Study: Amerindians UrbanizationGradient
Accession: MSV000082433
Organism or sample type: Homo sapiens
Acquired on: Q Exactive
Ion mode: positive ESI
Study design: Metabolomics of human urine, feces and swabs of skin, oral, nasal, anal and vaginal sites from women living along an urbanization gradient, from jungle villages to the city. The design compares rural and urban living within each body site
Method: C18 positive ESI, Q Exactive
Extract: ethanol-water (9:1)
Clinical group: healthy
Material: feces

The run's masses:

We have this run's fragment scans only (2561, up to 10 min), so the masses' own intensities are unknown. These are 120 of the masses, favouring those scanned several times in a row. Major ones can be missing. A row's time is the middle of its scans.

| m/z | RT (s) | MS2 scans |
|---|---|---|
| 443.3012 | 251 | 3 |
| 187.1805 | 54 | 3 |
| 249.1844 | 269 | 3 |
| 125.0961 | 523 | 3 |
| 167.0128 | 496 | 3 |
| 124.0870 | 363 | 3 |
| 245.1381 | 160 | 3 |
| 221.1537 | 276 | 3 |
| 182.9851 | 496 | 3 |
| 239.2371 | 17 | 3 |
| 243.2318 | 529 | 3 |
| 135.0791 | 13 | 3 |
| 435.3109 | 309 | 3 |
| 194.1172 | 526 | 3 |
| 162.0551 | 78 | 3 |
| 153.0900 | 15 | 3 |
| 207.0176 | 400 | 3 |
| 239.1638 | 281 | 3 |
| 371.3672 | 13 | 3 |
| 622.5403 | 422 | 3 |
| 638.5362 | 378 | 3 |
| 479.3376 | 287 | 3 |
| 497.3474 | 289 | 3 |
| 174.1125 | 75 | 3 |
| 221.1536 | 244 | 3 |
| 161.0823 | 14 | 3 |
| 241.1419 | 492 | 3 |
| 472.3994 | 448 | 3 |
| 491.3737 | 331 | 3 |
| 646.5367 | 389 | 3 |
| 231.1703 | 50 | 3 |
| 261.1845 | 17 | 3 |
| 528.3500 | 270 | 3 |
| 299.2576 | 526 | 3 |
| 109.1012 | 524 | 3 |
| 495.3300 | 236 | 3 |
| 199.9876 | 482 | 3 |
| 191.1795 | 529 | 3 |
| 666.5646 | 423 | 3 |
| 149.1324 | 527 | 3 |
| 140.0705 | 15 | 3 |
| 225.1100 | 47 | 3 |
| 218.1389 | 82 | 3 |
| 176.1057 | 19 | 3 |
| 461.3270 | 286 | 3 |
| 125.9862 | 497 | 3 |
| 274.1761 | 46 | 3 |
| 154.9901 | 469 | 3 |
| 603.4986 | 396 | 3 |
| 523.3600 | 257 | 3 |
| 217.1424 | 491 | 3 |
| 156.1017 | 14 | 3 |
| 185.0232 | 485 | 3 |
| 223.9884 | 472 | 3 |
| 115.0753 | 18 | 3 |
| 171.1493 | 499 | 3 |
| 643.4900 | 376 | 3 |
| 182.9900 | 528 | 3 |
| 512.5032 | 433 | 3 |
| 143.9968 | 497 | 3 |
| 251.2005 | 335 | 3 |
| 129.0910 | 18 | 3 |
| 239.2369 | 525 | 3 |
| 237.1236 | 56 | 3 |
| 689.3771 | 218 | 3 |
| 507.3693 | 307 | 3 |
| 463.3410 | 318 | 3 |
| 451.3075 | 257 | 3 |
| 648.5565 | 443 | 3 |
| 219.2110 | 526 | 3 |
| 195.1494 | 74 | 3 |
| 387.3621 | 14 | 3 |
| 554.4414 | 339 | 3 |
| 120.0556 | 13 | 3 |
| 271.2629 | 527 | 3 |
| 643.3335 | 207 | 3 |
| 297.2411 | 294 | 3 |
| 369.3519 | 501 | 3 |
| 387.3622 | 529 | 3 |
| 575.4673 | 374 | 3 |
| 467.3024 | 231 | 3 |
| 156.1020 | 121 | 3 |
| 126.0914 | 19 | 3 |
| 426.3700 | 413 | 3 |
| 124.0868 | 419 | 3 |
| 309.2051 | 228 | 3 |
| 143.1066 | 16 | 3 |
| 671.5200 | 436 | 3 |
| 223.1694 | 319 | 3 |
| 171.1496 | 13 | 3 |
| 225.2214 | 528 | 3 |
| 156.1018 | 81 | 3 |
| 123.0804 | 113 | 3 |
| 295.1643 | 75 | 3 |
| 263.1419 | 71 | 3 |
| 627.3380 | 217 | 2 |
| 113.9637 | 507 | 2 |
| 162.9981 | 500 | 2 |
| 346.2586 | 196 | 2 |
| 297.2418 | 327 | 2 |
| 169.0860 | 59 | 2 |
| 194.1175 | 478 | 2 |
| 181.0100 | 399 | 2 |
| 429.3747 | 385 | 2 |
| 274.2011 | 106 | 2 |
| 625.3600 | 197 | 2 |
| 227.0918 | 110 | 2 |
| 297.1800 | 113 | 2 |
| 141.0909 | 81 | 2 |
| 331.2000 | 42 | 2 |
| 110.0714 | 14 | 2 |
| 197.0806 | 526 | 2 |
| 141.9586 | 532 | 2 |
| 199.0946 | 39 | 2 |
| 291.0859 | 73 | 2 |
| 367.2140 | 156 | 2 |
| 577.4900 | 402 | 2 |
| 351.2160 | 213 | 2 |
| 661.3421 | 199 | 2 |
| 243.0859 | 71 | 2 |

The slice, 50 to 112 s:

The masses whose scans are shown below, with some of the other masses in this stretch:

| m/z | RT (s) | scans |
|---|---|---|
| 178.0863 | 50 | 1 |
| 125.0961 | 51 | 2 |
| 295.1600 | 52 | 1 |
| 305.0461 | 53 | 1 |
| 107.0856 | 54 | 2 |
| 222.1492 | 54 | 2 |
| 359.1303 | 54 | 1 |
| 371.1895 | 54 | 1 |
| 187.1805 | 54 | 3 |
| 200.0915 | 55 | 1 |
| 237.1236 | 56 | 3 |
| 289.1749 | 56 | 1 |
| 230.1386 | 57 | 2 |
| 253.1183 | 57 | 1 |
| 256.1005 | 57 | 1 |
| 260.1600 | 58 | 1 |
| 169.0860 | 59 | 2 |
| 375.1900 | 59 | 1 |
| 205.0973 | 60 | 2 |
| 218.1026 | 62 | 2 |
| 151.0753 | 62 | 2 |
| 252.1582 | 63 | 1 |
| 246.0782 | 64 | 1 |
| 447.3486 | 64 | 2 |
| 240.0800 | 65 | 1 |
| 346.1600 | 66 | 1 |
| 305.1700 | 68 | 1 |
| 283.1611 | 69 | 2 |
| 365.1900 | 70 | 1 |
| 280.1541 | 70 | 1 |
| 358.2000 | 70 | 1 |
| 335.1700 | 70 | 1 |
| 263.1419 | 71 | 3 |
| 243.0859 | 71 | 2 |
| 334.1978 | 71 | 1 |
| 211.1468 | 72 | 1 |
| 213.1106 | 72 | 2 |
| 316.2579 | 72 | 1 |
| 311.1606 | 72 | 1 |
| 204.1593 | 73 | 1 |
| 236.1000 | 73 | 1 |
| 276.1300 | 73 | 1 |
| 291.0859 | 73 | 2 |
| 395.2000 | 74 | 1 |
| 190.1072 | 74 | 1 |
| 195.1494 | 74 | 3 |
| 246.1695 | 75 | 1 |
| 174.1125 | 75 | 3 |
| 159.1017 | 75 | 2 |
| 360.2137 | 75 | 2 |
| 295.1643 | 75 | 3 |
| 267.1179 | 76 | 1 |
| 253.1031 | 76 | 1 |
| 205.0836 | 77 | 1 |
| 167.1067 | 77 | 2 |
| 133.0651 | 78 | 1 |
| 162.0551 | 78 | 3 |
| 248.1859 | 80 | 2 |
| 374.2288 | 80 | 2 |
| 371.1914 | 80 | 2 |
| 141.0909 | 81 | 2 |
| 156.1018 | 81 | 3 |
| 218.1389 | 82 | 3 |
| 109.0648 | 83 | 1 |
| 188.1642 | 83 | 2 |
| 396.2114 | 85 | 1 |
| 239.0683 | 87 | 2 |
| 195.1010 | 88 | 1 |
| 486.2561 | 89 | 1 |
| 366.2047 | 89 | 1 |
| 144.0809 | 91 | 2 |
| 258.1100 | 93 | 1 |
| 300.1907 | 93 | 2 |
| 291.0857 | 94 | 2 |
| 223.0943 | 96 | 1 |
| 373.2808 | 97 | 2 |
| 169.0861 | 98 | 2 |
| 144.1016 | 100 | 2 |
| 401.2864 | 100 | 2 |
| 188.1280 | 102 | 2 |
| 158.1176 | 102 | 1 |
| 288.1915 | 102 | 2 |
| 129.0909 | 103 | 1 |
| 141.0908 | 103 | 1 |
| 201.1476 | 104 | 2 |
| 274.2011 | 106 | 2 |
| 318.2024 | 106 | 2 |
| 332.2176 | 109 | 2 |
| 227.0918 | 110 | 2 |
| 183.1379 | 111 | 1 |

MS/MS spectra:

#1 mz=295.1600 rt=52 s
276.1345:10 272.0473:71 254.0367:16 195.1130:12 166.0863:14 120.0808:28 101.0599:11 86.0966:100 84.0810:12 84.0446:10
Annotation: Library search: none. Formula: undetermined. Small ions: 120.0808 C8H10N+, 86.0966 C5H12N+, 84.0810 C5H10N+, 84.0446 C4H6NO+. Commonly read as 120.0808 (phenylalanine immonium), 86.0966 (leucine or isoleucine immonium), though other structures fit.

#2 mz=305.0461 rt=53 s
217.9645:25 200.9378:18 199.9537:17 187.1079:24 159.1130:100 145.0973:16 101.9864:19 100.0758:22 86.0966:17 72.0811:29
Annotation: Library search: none. Formula: undetermined. Small ions: 86.0966 C5H12N+, 72.0811 C4H10N+. Commonly read as 86.0966 (leucine or isoleucine immonium), though other structures fit.

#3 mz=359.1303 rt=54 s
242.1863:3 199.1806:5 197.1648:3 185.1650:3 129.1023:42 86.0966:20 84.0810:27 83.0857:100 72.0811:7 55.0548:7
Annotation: Ion formula probably C15H20N4NaO5+. Another ion of the same compound would help confirm this.
Peaks: m/z 55.0548 C4H7+; m/z 72.0811 C4H10N+; m/z 83.0857 C6H11+; m/z 84.0810 C5H10N+; m/z 86.0966 C5H12N+; m/z 129.1023 C6H13N2O+

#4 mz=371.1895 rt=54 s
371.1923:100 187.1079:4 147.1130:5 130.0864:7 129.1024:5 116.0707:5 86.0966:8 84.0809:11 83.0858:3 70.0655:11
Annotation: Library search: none. Formula: undetermined. Small ions: 116.0707 C5H10NO2+, 86.0966 C5H12N+, 84.0809 C5H10N+, 83.0858 C6H11+, 70.0655 C4H8N+. Commonly read as 86.0966 (leucine or isoleucine immonium), 84.0809 (lysine or pipecolate immonium), 70.0655 (proline immonium), though other structures fit.

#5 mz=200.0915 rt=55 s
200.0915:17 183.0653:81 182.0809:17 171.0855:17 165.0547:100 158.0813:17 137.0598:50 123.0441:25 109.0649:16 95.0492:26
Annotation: Ion formula C9H14NO4+; adduct and structure open.
Peaks: m/z 95.0492 C6H7O+ loss of C3H7NO3; m/z 109.0649 C7H9O+ loss of C2H5NO3; m/z 123.0441 C7H7O2+ loss of C2H7NO2; m/z 137.0598 C8H9O2+ loss of CH5NO2; m/z 158.0813 C7H12NO3+ loss of C2H2O; m/z 165.0547 C9H9O3+ loss of H2O + NH3; m/z 182.0809 C9H12NO3+ loss of H2O; m/z 183.0653 C9H11O4+ loss of NH3; m/z 200.0915 C9H14NO4+ (precursor)

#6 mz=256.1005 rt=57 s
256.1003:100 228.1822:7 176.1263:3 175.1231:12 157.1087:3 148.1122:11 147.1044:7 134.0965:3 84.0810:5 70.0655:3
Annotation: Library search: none. Formula: undetermined. Small ions: 148.1122 C10H14N+, 134.0965 C9H12N+, 84.0810 C5H10N+, 70.0655 C4H8N+. Commonly read as 84.0810 (lysine or pipecolate immonium), 70.0655 (proline immonium), though other structures fit.

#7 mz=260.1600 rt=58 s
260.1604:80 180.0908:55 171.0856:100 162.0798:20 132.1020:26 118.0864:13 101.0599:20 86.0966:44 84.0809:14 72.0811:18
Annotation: Ion formula probably C11H22N3O4+.
Peaks: m/z 72.0811 C4H10N+ loss of C7H12N2O4; m/z 84.0809 C5H10N+ loss of C6H12N2O4; m/z 86.0966 C5H12N+ loss of C6H10N2O4; m/z 101.0599 C5H9O2+ loss of C6H13N3O2; m/z 118.0864 C5H12NO2+ loss of C6H10N2O2; m/z 132.1020 C6H14NO2+ loss of C5H8N2O2; m/z 162.0798 C9H10N2O+•; m/z 260.1604 C11H22N3O4+ (precursor)

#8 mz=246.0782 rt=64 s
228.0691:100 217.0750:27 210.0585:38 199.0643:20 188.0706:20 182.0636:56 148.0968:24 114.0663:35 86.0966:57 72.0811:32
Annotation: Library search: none. Tentative formulas, best first: C10H16NO4S+ 0.26. Precursor loses CH2O2 + H2O to 182.0636. Small ions: 148.0968 C6H14NO3+, 86.0966 C5H12N+, 72.0811 C4H10N+. Commonly read as 86.0966 (leucine or isoleucine immonium), though other structures fit.

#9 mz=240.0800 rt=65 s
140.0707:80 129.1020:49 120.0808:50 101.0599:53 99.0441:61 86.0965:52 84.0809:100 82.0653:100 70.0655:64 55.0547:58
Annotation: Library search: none. Tentative formulas, best first: C10H14N3O2S+ 0.50. Small ions: 120.0808 C8H10N+, 86.0965 C5H12N+, 84.0809 C5H10N+, 82.0653 C5H8N+, 70.0655 C4H8N+, 55.0547 C4H7+. Commonly read as 120.0808 (phenylalanine immonium), 86.0965 (leucine or isoleucine immonium), 84.0809 (lysine or pipecolate immonium), though other structures fit.

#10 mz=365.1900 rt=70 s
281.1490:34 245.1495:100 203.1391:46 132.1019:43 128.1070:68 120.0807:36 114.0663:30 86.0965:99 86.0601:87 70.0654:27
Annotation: Likely formula C15H28N2O8 ([M+H]+, ion C15H29N2O8+). Likely class: Carboxylic acids and derivatives. A better scan would help confirm this.
Peaks: m/z 70.0654 C4H8N+; m/z 86.0601 C4H8NO+; m/z 86.0965 C5H12N+; m/z 120.0807 C8H10N+; m/z 128.1070 C7H14NO+; m/z 132.1019 C6H14NO2+; m/z 203.1391 C9H19N2O3+ loss of C6H10O5; m/z 245.1495 C11H21N2O4+ loss of C4H8O4; m/z 281.1490 C14H21N2O4+

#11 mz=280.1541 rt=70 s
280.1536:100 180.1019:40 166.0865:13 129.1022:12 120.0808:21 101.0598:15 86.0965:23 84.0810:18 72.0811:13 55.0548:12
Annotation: Ion formula probably C15H22NO4+.
Peaks: m/z 55.0548 C4H7+; m/z 72.0811 C4H10N+; m/z 84.0810 C5H10N+ loss of C10H12O4; m/z 86.0965 C5H12N+ loss of C10H10O4; m/z 101.0598 C5H9O2+ loss of C10H13NO2; m/z 120.0808 C8H10N+ loss of C7H12O4; m/z 166.0865 C9H12NO2+ loss of C6H10O2; m/z 180.1019 C10H14NO2+ loss of C5H8O2; m/z 280.1536 C15H22NO4+ (precursor)

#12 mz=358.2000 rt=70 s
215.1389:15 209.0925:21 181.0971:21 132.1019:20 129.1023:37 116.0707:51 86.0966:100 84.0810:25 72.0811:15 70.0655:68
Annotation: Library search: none. Formula: undetermined. Small ions: 116.0707 C5H10NO2+, 86.0966 C5H12N+, 84.0810 C5H10N+, 72.0811 C4H10N+, 70.0655 C4H8N+. Commonly read as 86.0966 (leucine or isoleucine immonium), 84.0810 (lysine or pipecolate immonium), 70.0655 (proline immonium), though other structures fit.

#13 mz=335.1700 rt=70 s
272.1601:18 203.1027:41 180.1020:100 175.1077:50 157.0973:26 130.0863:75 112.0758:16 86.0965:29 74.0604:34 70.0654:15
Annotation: Likely formula C16H22N4O4 ([M+H]+, ion C16H23N4O4+). A better scan would help confirm this.
Peaks: m/z 70.0654 C4H8N+; m/z 74.0604 C3H8NO+; m/z 86.0965 C5H12N+; m/z 112.0758 C6H10NO+; m/z 130.0863 C6H12NO2+; m/z 157.0973 C7H13N2O2+ loss of C9H10N2O2; m/z 175.1077 C7H15N2O3+ loss of C9H8N2O; m/z 180.1020 C10H14NO2+ loss of C6H9N3O2; m/z 203.1027 C8H15N2O4+ loss of C8H8N2

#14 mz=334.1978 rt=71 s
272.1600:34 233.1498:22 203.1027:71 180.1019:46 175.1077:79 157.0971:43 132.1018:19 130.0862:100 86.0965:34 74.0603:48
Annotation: [M+H]+ of C14H27N3O6; a weak lead is Thr-Thr-Leu, CC(C)CC(NC(=O)C(NC(=O)C(N)C(C)O)C(C)O)C(=O)O or something close to it.
Candidates for C14H27N3O6 [M+H]+, with the chance of each: Thr-Thr-Leu, CC(C)CC(NC(=O)C(NC(=O)C(N)C(C)O)C(C)O)C(=O)O, p=0.15; Thr-Thr-Ile, CCC(C)C(NC(=O)C(NC(=O)C(N)C(C)O)C(C)O)C(=O)O, p=0.11; not listed, p=0.74
Peaks: m/z 74.0603 C3H8NO+; m/z 86.0965 C5H12N+; m/z 130.0862 C6H12NO2+; m/z 132.1018 C6H14NO2+; m/z 157.0971 C7H13N2O2+ loss of C7H15NO4; m/z 175.1077 C7H15N2O3+ loss of C7H13NO3; m/z 180.1019 C10H14NO2+; m/z 203.1027 C8H15N2O4+ loss of C6H13NO2; m/z 233.1498 C10H21N2O4+ loss of C4H7NO2; m/z 272.1600 C12H22N3O4+ loss of C2H6O2

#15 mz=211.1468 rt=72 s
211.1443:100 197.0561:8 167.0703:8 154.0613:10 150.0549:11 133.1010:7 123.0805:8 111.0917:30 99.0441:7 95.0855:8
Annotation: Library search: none. Formula: undetermined. Small ions: 95.0855 C7H11+.

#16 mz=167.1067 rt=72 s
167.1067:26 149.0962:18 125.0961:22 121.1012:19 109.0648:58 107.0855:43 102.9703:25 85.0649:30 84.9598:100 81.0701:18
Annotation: Likely formula C10H14O2 ([M+H]+, ion C10H15O2+).
Peaks: m/z 81.0701 C6H9+ loss of C4H6O2; m/z 85.0649 C5H9O+ loss of C5H6O; m/z 107.0855 C8H11+ loss of C2H4O2; m/z 109.0648 C7H9O+ loss of C3H6O; m/z 125.0961 C8H13O+ loss of C2H2O; m/z 149.0962 C10H13O+ loss of H2O; m/z 167.1067 C10H15O2+ (precursor)

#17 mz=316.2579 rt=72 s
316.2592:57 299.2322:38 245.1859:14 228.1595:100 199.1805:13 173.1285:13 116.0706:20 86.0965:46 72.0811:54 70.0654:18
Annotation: Likely formula C16H33N3O3 ([M+H]+, ion C16H34N3O3+).
Candidates for C16H33N3O3 [M+H]+, with the chance of each: NCCCCNCCCNC(=O)CCCCCCCC(=O)O (in silico), p=0.14; NCCCNCCCCNC(=O)CCCCCCCC(=O)O (in silico), p=0.06; not listed, p=0.80
Peaks: m/z 70.0654 C4H8N+; m/z 72.0811 C4H10N+; m/z 86.0965 C5H12N+; m/z 116.0706 C5H10NO2+; m/z 173.1285 C8H17N2O2+ loss of C8H17NO; m/z 199.1805 C11H23N2O+ loss of C5H11NO2; m/z 228.1595 C12H22NO3+ loss of C4H12N2; m/z 245.1859 C12H25N2O3+ loss of C4H9N; m/z 299.2322 C16H31N2O3+ loss of NH3; m/z 316.2592 C16H34N3O3+ (precursor)

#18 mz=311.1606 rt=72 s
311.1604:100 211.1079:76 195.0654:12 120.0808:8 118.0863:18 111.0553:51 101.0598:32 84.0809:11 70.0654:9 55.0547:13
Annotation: Ion formula probably C15H23N2O5+. A better scan would help confirm this.
Peaks: m/z 55.0547 C4H7+; m/z 70.0654 C4H8N+; m/z 84.0809 C5H10N+; m/z 101.0598 C5H9O2+; m/z 111.0553 C5H7N2O+; m/z 118.0863 C5H12NO2+ loss of C10H11NO3; m/z 120.0808 C8H10N+ loss of C7H13NO5; m/z 195.0654 C10H11O4+ loss of C5H12N2O; m/z 211.1079 C10H15N2O3+ loss of C5H8O2; m/z 311.1604 C15H23N2O5+ (precursor)

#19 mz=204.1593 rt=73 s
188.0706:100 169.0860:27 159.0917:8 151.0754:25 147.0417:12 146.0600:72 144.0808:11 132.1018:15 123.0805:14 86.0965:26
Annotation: Ion formula C10H22NO3+; adduct and structure open. A better scan would help confirm this. Much of the strong signal is not assigned to this ion.

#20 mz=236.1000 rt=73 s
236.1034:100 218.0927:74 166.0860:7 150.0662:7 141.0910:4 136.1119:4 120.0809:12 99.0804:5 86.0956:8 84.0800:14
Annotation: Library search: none. Formula: undetermined. Small ions: 86.0956 C5H12N+, 84.0800 C5H10N+. Commonly read as 84.0800 (lysine or pipecolate immonium), though other structures fit.

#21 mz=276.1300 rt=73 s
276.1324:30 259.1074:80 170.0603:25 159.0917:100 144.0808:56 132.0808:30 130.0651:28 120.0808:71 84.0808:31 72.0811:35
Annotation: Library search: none. Formula: undetermined. Small ions: 132.0808 C9H10N+, 120.0808 C8H10N+, 84.0808 C5H10N+, 72.0811 C4H10N+. Commonly read as 120.0808 (phenylalanine immonium), 84.0808 (lysine or pipecolate immonium), though other structures fit.

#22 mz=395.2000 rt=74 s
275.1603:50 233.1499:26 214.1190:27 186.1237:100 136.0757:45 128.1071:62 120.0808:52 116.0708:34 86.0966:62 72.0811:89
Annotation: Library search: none. Formula: undetermined. Small ions: 120.0808 C8H10N+, 116.0708 C5H10NO2+, 86.0966 C5H12N+, 72.0811 C4H10N+. Commonly read as 120.0808 (phenylalanine immonium), 86.0966 (leucine or isoleucine immonium), though other structures fit.

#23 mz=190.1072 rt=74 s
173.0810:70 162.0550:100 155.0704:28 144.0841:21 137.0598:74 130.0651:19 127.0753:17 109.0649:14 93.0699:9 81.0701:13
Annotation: Likely formula C8H12O4 ([M+NH4]+, ion C8H16NO4+). A better scan would help confirm this.
Peaks: m/z 81.0701 C6H9+ loss of C2H7NO4; m/z 93.0699 C7H9+; m/z 109.0649 C7H9O+; m/z 127.0753 C7H11O2+ loss of CH5NO2; m/z 137.0598 C8H9O2+ loss of 2 H2O + NH3; m/z 155.0704 C8H11O3+ loss of H2O + NH3; m/z 173.0810 C8H13O4+ loss of NH3

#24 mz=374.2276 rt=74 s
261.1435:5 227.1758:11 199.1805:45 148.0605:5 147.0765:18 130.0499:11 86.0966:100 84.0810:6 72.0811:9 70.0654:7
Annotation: [M+H]+ of C17H31N3O6; a weak lead is Ile-Ile-Glu, CCC(C)C(N)C(=O)NC(C(=O)NC(CCC(=O)O)C(=O)O)C(C)CC or something close to it.
Candidates for C17H31N3O6 [M+H]+, with the chance of each: Ile-Ile-Glu, CCC(C)C(N)C(=O)NC(C(=O)NC(CCC(=O)O)C(=O)O)C(C)CC, p=0.16; Leu-Leu-Glu, CC(C)CC(N)C(=O)NC(CC(C)C)C(=O)NC(CCC(=O)O)C(=O)O, p=0.10; Ile-Leu-Glu, CCC(C)C(N)C(=O)NC(CC(C)C)C(=O)NC(CCC(=O)O)C(=O)O, p=0.07; Leu-Ile-Glu, CCC(C)C(NC(=O)C(N)CC(C)C)C(=O)NC(CCC(=O)O)C(=O)O, p=0.05; not listed, p=0.62
Peaks: m/z 70.0654 C4H8N+; m/z 72.0811 C4H10N+; m/z 84.0810 C5H10N+; m/z 86.0966 C5H12N+; m/z 130.0499 C5H8NO3+; m/z 147.0765 C5H11N2O3+; m/z 148.0605 C5H10NO4+; m/z 199.1805 C11H23N2O+ loss of C6H9NO5; m/z 227.1758 C12H23N2O2+ loss of C5H9NO4; m/z 261.1435 C11H21N2O5+ loss of C6H11NO

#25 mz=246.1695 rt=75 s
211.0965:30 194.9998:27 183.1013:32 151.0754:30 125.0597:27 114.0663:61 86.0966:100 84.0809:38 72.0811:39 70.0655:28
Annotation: Ion formula probably C12H24NO4+.
Peaks: m/z 70.0655 C4H8N+ loss of C8H16O4; m/z 72.0811 C4H10N+ loss of C8H14O4; m/z 84.0809 C5H10N+ loss of C7H14O4; m/z 86.0966 C5H12N+ loss of C7H12O4; m/z 125.0597 C7H9O2+; m/z 151.0754 C9H11O2+; m/z 183.1013 C10H15O3+

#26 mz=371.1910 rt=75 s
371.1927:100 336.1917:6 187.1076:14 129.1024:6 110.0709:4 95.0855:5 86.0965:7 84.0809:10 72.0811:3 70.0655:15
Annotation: Ion formula probably C16H27N4O6+. The call may need more than this one scan.
Peaks: m/z 70.0655 C4H8N+; m/z 72.0811 C4H10N+; m/z 84.0809 C5H10N+; m/z 86.0965 C5H12N+; m/z 95.0855 C7H11+; m/z 110.0709 C5H8N3+; m/z 129.1024 C6H13N2O+; m/z 187.1076 C8H15N2O3+ loss of C8H12N2O3; m/z 371.1927 C16H27N4O6+ (precursor)

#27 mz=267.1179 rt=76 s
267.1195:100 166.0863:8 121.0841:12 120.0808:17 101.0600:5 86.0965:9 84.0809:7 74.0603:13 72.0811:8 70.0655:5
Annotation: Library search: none. Formula: undetermined. Small ions: 120.0808 C8H10N+, 86.0965 C5H12N+, 84.0809 C5H10N+, 74.0603 C3H8NO+, 72.0811 C4H10N+, 70.0655 C4H8N+. Commonly read as 120.0808 (phenylalanine immonium), 86.0965 (leucine or isoleucine immonium), 84.0809 (lysine or pipecolate immonium), though other structures fit.

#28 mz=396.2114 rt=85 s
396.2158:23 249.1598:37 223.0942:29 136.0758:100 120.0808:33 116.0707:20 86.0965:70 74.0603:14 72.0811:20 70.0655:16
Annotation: Comes out with scan 24, and the two masses fit one molecule, C17H31N3O6, as [M+H]+ there and [M+Na]+ here. Going by this scan only: [M+H]+ of C19H29N3O6; a weak lead is Leu-Tyr-Thr, CC(C)CC(N)C(=O)NC(Cc1ccc(O)cc1)C(=O)NC(C(=O)O)C(C)O or something close to it.
Peaks: m/z 70.0655 C4H8N+; m/z 72.0811 C4H10N+; m/z 74.0603 C3H8NO+; m/z 86.0965 C5H12N+; m/z 116.0707 C5H10NO2+; m/z 120.0808 C8H10N+; m/z 136.0758 C8H10NO+; m/z 223.0942 C10H13N3O3+•; m/z 249.1598 C14H21N2O2+ loss of C5H9NO4; m/z 396.2158 C19H30N3O6+ (precursor)

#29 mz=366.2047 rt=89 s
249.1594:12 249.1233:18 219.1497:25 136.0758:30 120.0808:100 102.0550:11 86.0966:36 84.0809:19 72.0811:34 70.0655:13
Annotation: [M+H]+ of C18H27N3O5; a weak lead is Val-Phe-Thr, CC(C)C(N)C(=O)NC(Cc1ccccc1)C(=O)NC(C(=O)O)C(C)O or something close to it. Likely class: Polypeptides.
Peaks: m/z 70.0655 C4H8N+; m/z 72.0811 C4H10N+; m/z 84.0809 C5H10N+; m/z 86.0966 C5H12N+; m/z 102.0550 C4H8NO2+; m/z 120.0808 C8H10N+; m/z 136.0758 C8H10NO+; m/z 219.1497 C13H19N2O+ loss of C5H9NO4; m/z 249.1233 C13H17N2O3+ loss of C5H11NO2; m/z 249.1594 C14H21N2O2+ loss of C4H7NO3

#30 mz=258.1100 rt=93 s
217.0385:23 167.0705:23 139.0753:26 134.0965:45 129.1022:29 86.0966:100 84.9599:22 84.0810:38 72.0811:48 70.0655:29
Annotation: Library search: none. Formula: undetermined. Small ions: 134.0965 C9H12N+, 86.0966 C5H12N+, 84.0810 C5H10N+, 72.0811 C4H10N+, 70.0655 C4H8N+. Commonly read as 86.0966 (leucine or isoleucine immonium), 84.0810 (lysine or pipecolate immonium), 70.0655 (proline immonium), though other structures fit.

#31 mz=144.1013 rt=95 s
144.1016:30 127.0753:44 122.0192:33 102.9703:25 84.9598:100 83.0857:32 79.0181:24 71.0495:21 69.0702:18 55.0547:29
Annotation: Ion formula C7H14NO2+; adduct and structure open.

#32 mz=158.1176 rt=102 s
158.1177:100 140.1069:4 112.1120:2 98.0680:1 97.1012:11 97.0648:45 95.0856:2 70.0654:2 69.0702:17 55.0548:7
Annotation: Ion formula C8H16NO2+; adduct and structure open.
Peaks: m/z 55.0548 C4H7+ loss of C4H9NO2; m/z 69.0702 C5H9+ loss of C3H7NO2; m/z 70.0654 C4H8N+ loss of C4H8O2; m/z 95.0856 C7H11+ loss of CH5NO2; m/z 97.0648 C6H9O+ loss of C2H7NO; m/z 97.1012 C7H13+ loss of CH3NO2; m/z 112.1120 C7H14N+ loss of CH2O2; m/z 140.1069 C8H14NO+ loss of H2O; m/z 158.1177 C8H16NO2+ (precursor)

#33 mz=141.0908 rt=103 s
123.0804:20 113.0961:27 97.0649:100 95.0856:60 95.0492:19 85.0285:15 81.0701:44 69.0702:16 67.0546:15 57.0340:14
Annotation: Ion formula C8H13O2+; adduct and structure open.
Peaks: m/z 57.0340 C3H5O+ loss of C5H8O; m/z 67.0546 C5H7+ loss of C3H6O2; m/z 69.0702 C5H9+ loss of C3H4O2; m/z 81.0701 C6H9+ loss of C2H4O2; m/z 85.0285 C4H5O2+ loss of C4H8; m/z 95.0492 C6H7O+ loss of C2H6O; m/z 95.0856 C7H11+ loss of CH2O2; m/z 97.0649 C6H9O+ loss of C2H4O; m/z 113.0961 C7H13O+ loss of CO; m/z 123.0804 C8H11O+ loss of H2O

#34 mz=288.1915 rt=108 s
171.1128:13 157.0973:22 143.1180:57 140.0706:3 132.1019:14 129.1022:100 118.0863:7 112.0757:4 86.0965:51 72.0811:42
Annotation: Likely formula C13H25N3O4 ([M+H]+, ion C13H26N3O4+).
Candidates for C13H25N3O4 [M+H]+, with the chance of each: Gly-Val-Leu, CC(C)CC(NC(=O)C(NC(=O)CN)C(C)C)C(=O)O, p=0.32; Gly-Val-Ile, CCC(C)C(NC(=O)C(NC(=O)CN)C(C)C)C(=O)O, p=0.07; not listed, p=0.61
Peaks: m/z 72.0811 C4H10N+; m/z 86.0965 C5H12N+; m/z 112.0757 C6H10NO+ loss of C7H16N2O3; m/z 118.0863 C5H12NO2+ loss of C8H14N2O2; m/z 129.1022 C6H13N2O+ loss of C7H13NO3; m/z 132.1019 C6H14NO2+ loss of C7H12N2O2; m/z 143.1180 C7H15N2O+ loss of C6H11NO3; m/z 157.0973 C7H13N2O2+ loss of C6H13NO2; m/z 171.1128 C8H15N2O2+ loss of C5H11NO2

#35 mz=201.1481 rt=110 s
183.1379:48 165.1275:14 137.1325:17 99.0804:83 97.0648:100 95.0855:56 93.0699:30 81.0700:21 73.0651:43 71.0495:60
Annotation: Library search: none. Formula: undetermined. Precursor loses H2O to 183.1379, 2 H2O to 165.1275, CH2O2 + H2O to 137.1325. Small ions: 137.1325 C10H17+, 95.0855 C7H11+, 81.0700 C6H9+, 71.0495 C4H7O+.

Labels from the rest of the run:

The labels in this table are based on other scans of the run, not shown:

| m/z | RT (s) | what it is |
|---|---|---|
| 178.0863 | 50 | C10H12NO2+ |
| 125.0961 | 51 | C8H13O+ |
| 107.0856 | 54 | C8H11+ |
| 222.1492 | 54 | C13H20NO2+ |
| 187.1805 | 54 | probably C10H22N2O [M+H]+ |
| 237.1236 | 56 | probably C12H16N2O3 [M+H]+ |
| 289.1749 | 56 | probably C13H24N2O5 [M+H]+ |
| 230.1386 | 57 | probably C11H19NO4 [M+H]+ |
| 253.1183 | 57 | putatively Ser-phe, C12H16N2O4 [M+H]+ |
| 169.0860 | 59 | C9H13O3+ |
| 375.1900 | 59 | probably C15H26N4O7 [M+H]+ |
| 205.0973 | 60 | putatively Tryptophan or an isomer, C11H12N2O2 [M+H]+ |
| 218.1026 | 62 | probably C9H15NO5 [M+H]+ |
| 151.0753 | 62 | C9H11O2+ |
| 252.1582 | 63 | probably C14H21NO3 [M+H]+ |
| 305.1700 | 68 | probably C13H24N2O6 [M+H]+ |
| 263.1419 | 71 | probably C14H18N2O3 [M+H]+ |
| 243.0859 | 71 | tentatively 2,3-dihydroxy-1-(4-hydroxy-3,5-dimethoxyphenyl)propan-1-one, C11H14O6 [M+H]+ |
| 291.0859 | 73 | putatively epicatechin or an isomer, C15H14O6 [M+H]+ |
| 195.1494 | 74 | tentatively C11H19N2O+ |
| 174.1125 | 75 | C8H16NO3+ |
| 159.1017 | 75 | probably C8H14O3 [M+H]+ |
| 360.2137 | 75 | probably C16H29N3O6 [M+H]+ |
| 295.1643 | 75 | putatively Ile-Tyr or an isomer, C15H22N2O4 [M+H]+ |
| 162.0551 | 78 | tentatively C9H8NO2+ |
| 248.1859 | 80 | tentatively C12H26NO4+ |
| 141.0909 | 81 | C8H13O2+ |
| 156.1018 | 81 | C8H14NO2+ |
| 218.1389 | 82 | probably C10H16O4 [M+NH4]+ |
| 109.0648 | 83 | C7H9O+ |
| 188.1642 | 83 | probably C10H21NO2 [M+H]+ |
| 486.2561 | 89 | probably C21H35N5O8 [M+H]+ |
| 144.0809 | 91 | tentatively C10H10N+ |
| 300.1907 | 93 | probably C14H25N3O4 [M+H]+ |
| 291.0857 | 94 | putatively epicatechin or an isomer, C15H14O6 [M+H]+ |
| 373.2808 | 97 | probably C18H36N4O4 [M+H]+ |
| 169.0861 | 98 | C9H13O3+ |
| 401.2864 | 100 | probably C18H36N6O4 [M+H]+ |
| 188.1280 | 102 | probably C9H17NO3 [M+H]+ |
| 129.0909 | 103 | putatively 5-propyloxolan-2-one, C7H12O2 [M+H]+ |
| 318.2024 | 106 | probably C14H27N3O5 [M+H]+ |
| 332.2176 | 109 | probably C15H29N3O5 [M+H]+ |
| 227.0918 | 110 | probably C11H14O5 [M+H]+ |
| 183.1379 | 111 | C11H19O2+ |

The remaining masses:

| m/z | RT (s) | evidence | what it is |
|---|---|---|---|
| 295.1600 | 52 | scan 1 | unassigned |
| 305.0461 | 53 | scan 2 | unassigned |
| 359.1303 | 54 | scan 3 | tentatively C15H20N4NaO5+ |
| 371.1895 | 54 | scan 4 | unassigned |
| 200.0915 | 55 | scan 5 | C9H14NO4+ |
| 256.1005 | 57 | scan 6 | unassigned |
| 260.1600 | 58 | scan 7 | tentatively C11H22N3O4+ |
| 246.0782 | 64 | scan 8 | unassigned |
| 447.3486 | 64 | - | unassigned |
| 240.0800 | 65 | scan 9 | unassigned |
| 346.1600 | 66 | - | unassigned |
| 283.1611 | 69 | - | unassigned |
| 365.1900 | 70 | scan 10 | probably C15H28N2O8 [M+H]+ |
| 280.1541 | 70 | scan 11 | tentatively C15H22NO4+ |
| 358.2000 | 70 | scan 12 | unassigned |
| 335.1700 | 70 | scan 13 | probably C16H22N4O4 [M+H]+ |
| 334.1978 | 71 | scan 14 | tentatively Thr-Thr-Leu or an isomer, C14H27N3O6 [M+H]+ |
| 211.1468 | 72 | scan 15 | unassigned |
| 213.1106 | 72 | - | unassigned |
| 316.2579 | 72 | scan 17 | probably C16H33N3O3 [M+H]+ |
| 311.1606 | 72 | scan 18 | tentatively C15H23N2O5+ |
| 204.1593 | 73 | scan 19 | probably C10H22NO3+ (the spectrum may be mixed) |
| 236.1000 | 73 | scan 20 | unassigned |
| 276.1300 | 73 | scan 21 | unassigned |
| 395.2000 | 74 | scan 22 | unassigned |
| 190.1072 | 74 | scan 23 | probably C8H12O4 [M+NH4]+ |
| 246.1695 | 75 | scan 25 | tentatively C12H24NO4+ |
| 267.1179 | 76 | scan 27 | unassigned |
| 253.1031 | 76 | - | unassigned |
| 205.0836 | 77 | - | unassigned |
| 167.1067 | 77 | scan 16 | probably C10H14O2 [M+H]+ |
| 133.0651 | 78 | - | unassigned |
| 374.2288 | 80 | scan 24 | tentatively Ile-Ile-Glu or an isomer, C17H31N3O6 [M+H]+ |
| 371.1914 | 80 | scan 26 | tentatively C16H27N4O6+ |
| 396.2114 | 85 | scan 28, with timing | tentatively Leu-Tyr-Thr or an isomer, C19H29N3O6 [M+H]+, though it may just be [M+Na]+ of the molecule that gives 374.2288 (tentatively Ile-Ile-Glu or an isomer) |
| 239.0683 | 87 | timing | probably [M+K]+ of the molecule that gives 218.1389 (C10H16O4) |
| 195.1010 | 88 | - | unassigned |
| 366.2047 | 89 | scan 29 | tentatively Val-Phe-Thr or an isomer, C18H27N3O5 [M+H]+ |
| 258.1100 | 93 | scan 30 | unassigned |
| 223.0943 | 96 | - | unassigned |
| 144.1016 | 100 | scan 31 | probably C7H14NO2+ |
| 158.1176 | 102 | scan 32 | C8H16NO2+ |
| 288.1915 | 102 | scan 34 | probably C13H25N3O4 [M+H]+ |
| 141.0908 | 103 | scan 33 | C8H13O2+ |
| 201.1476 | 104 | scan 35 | unassigned |
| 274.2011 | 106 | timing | probably [2M+NH4]+ of the molecule that gives 129.0909 (putatively 5-propyloxolan-2-one) |

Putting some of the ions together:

- At 82 s, 2 masses probably come from one molecule, C10H16O4: 218.1389 [M+NH4]+ and 239.0683 [M+K]+.
- At 103 s, 2 masses probably come from one molecule, putatively 5-propyloxolan-2-one (C7H12O2): 129.0909 [M+H]+ and 274.2011 [2M+NH4]+.